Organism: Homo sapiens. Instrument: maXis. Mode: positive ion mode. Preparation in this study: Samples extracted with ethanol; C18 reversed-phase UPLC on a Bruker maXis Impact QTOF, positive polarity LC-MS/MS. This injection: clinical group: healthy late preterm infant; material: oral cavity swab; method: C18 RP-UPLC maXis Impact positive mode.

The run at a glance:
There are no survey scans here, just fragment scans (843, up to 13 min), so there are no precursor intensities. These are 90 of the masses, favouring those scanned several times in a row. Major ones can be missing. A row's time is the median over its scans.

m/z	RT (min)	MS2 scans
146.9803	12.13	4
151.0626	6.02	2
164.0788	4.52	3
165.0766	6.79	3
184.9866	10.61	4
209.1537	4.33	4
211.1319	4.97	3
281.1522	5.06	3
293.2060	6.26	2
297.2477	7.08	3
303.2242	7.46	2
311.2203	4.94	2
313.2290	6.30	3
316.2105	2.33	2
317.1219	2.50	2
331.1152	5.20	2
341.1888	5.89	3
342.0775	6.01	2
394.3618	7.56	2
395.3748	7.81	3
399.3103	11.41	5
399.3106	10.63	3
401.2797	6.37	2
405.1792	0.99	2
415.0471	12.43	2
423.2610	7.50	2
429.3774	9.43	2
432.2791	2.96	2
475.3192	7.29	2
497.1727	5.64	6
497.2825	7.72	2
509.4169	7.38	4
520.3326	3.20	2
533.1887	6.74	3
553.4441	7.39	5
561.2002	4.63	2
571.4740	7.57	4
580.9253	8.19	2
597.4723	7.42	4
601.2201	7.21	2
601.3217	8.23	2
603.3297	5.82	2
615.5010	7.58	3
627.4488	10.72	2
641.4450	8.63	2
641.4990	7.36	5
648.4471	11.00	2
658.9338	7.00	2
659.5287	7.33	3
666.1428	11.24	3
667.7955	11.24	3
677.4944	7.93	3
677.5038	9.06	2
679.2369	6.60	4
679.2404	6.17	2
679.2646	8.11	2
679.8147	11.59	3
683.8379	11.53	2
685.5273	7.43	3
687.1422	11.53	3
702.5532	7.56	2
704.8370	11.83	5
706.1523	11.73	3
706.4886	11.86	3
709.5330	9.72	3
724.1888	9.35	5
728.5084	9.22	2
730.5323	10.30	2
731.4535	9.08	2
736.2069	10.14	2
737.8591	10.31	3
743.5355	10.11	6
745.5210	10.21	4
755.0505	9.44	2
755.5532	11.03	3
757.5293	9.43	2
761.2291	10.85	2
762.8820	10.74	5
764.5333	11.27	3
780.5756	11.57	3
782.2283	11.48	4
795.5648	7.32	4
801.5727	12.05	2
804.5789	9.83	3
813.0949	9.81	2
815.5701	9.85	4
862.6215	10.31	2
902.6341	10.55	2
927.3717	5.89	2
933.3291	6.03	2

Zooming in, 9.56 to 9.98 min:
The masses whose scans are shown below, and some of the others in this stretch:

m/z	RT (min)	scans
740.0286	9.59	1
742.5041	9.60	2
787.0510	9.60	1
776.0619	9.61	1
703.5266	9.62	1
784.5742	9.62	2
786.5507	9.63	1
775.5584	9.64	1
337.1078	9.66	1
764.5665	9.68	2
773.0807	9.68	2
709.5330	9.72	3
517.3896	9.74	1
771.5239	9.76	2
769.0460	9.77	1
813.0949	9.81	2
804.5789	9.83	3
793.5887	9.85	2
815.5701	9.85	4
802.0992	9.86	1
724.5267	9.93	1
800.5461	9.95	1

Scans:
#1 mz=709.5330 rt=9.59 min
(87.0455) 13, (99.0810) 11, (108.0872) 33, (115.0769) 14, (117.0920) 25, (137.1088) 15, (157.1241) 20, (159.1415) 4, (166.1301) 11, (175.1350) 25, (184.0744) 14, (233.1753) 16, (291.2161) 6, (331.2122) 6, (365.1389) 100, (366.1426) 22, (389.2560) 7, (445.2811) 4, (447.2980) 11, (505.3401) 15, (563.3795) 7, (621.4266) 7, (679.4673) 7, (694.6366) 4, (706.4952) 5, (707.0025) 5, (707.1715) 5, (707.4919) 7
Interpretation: Small ions: 137.1088 C8H13N2+, 115.0769 C6H11O2+, 87.0455 C4H7O2+. No confident formula. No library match.

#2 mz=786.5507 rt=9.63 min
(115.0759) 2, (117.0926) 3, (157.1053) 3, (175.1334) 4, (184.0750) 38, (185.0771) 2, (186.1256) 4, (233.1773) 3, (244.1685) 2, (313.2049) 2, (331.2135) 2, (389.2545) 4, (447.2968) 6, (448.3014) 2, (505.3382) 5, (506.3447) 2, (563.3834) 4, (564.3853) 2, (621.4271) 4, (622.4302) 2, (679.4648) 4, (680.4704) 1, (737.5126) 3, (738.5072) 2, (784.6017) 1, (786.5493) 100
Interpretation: Ion formula probably C44H78NNaO7P+. Another ion of the same compound would help confirm this.
Peaks:
  786.5493 precursor
  175.1334 C9H19O3+
  117.0926 C6H13O2+
  115.0759 C6H11O2+

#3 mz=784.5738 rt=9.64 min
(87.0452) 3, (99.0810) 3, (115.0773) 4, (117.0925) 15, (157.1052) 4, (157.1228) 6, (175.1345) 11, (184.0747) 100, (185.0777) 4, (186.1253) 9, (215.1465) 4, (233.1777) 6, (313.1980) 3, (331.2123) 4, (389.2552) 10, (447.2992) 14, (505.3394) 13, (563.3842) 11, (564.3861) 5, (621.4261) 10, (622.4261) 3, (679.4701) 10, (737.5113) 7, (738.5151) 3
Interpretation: [M]+ of C44H83NO6PS; a weak lead is arachidonoyl monothiophosphatidylcholine, CCCCCC=CCC=CCC=CCC=CCCCC(=O)SC(COCCCCCCCCCCCCCCCC)COP(=O)(O)OCC[N+](C)(C)C or something close to it. A better scan would help confirm this.
Candidates for C44H83NO6PS [M]+, with the chance of each:
  arachidonoyl monothiophosphatidylcholine, CCCCCC=CCC=CCC=CCC=CCCCC(=O)SC(COCCCCCCCCCCCCCCCC)COP(=O)(O)OCC[N+](C)(C)C, p=33%
  not listed, p=67%
Peaks:
  447.2992 C27H44O3P+
  175.1345 C9H19O3+
  157.1228 C9H17O2+
  157.1052 C9H17S+
  117.0925 C6H13O2+

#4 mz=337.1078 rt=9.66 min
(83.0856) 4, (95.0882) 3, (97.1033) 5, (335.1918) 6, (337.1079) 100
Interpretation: Ion formula probably C18H18NaO5+. A better scan would help confirm this.

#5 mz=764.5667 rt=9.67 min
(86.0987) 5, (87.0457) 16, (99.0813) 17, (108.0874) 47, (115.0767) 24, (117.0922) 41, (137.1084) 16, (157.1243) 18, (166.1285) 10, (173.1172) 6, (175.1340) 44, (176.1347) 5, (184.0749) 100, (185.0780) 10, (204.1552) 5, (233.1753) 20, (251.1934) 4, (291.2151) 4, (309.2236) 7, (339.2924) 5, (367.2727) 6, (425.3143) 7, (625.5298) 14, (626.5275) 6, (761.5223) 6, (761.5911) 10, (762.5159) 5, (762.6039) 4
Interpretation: Ion formula probably C44H79NO7P+.
Peaks:
  625.5298 C38H74O4P+
  425.3143 C25H46O3P+
  233.1753 C12H25O4+
  175.1340 C9H19O3+
  173.1172 C9H17O3+
  117.0922 C6H13O2+
  115.0767 C6H11O2+
  99.0813 C6H11O+
  87.0457 C4H7O2+

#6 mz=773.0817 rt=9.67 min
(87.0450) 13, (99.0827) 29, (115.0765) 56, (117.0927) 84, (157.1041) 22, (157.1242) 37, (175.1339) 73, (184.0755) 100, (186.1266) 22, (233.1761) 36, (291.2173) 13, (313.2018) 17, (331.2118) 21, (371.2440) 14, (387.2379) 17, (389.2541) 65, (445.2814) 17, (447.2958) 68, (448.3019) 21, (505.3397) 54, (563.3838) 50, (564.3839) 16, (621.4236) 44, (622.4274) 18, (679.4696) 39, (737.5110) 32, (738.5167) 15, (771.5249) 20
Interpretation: Small ions: 117.0927 C6H13O2+, 87.0450 C4H7O2+. No confident formula. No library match.

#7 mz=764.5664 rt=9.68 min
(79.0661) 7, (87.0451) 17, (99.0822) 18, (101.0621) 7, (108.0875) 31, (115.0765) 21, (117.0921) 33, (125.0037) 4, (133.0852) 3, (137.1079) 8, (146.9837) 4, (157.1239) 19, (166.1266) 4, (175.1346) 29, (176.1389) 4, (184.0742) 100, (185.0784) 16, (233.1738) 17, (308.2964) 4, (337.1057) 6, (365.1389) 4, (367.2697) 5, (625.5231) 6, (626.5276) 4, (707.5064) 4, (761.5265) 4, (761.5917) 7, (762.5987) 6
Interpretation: Ion formula probably C44H79NO7P+.
Peaks:
  233.1738 C12H25O4+
  175.1346 C9H19O3+
  157.1239 C9H17O2+
  146.9837 C4H4O4P+
  117.0921 C6H13O2+
  115.0765 C6H11O2+
  99.0822 C6H11O+
  87.0451 C4H7O2+

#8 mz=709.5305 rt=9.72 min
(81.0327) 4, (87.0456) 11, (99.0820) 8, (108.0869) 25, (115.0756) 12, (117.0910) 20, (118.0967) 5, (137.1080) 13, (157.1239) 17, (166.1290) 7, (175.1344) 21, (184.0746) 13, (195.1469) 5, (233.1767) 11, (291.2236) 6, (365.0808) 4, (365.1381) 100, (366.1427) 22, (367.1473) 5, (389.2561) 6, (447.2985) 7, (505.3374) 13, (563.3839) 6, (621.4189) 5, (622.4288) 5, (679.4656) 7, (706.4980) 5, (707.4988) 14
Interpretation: Small ions: 157.1239 C9H17O2+, 137.1080 C8H13N2+, 99.0820 C6H11O+, 87.0456 C4H7O2+. No confident formula. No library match.

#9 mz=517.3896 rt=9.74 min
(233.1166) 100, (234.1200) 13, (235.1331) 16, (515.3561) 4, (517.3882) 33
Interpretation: Ion C30H54NaO5+, likely [M+Na]+ of C30H54O5; structure open. Another ion of the same compound would help confirm this.
Peaks:
  517.3882 precursor
  235.1331 C14H19O3+

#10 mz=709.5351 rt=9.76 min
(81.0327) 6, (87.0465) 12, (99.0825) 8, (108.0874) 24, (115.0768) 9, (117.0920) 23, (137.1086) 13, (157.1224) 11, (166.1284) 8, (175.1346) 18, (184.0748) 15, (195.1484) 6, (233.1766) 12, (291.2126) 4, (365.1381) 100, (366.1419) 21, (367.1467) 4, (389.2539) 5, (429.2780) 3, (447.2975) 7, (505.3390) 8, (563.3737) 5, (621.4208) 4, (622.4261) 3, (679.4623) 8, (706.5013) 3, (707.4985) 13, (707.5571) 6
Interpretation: Small ions: 137.1086 C8H13N2+, 115.0768 C6H11O2+. No confident formula. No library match.

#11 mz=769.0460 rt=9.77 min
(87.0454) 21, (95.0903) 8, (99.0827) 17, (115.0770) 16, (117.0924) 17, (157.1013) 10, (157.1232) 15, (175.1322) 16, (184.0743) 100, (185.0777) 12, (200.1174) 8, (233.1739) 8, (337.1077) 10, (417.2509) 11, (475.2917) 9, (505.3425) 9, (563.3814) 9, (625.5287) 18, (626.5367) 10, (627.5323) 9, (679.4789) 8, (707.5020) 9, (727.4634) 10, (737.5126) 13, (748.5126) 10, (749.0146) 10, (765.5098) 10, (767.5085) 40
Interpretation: Small ions: 115.0770 C6H11O2+, 87.0454 C4H7O2+. No confident formula. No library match.

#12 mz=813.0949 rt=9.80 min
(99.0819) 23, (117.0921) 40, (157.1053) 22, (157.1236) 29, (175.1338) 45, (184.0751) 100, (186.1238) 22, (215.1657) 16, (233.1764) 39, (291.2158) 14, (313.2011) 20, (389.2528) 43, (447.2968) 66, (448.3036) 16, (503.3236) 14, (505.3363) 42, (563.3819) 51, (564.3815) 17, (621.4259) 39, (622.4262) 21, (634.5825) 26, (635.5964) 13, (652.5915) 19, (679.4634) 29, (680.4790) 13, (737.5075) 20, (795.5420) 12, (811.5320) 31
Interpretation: Small ions: 99.0819 C6H11O+. No confident formula. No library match.

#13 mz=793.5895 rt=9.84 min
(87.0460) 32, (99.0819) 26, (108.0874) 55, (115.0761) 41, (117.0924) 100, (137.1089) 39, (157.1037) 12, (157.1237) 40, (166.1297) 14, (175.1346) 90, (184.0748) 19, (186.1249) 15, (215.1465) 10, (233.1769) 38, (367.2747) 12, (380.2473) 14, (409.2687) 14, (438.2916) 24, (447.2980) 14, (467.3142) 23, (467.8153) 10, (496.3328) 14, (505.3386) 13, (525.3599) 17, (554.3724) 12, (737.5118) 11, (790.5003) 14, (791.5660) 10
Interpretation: Small ions: 157.1237 C9H17O2+, 137.1089 C8H13N2+, 99.0819 C6H11O+. No confident formula. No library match.

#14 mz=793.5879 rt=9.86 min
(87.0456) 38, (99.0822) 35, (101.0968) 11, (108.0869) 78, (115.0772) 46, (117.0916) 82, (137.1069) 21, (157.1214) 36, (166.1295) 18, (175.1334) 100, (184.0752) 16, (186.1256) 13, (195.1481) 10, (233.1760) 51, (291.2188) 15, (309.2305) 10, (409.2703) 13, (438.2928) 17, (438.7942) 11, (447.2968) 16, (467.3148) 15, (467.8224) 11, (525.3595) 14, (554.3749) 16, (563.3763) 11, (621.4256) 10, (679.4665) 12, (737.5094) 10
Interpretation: Small ions: 115.0772 C6H11O2+, 99.0822 C6H11O+, 87.0456 C4H7O2+. No confident formula. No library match.

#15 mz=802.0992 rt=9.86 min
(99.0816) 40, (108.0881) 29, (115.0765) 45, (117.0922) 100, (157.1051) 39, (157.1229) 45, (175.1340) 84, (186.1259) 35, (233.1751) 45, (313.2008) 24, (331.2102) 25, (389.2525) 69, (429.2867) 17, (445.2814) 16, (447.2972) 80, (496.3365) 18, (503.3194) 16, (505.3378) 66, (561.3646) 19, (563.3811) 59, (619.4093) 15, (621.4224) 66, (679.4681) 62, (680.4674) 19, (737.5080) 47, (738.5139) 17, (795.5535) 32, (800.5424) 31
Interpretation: No confident formula. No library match.

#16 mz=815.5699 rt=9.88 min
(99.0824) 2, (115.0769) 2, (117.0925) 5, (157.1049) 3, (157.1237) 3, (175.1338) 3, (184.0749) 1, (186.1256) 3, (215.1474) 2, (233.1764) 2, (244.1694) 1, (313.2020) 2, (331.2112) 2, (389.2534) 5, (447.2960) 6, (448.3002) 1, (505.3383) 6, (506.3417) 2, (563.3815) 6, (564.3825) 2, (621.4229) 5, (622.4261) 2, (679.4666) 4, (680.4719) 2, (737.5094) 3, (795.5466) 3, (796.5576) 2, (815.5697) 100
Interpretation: Small ions: 157.1237 C9H17O2+, 117.0925 C6H13O2+, 115.0769 C6H11O2+. No confident formula. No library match.

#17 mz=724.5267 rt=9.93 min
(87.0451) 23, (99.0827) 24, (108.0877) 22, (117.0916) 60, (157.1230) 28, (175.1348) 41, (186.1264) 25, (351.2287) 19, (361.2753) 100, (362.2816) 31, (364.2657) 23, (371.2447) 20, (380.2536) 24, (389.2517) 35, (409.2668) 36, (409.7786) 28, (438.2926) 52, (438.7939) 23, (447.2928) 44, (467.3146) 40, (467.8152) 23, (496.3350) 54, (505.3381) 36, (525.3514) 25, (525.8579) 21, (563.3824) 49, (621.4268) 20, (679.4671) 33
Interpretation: Losses from the precursor: C2H7N to 679.4671. Small ions: 87.0451 C4H7O2+. Formula candidates: C41H75NO7P+, score 0.28. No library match.

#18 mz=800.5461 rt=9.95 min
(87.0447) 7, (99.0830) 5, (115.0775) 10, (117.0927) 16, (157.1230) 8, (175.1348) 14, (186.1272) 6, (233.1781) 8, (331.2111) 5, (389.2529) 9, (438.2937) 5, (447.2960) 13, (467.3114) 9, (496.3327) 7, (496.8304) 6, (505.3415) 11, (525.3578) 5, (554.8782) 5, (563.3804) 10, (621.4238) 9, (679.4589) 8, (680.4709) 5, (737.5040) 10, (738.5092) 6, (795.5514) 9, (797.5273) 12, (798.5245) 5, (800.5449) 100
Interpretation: Small ions: 117.0927 C6H13O2+, 87.0447 C4H7O2+. No confident formula. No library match.

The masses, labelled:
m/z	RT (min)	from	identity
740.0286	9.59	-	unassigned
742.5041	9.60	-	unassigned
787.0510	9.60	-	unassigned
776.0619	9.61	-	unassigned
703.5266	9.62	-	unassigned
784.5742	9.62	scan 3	tentatively arachidonoyl monothiophosphatidylcholine or an isomer, C44H83NO6PS [M]+
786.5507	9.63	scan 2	tentatively C44H78NNaO7P+
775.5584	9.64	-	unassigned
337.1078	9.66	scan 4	tentatively C18H18NaO5+
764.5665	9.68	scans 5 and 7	tentatively C44H79NO7P+
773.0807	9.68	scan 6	unassigned
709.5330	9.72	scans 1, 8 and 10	unassigned
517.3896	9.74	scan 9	probably C30H54O5 [M+Na]+
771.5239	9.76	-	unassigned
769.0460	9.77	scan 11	unassigned
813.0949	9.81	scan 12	unassigned
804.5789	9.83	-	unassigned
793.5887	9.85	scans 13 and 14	unassigned
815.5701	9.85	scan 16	unassigned
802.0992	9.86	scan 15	unassigned
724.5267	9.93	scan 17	unassigned
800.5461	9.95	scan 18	unassigned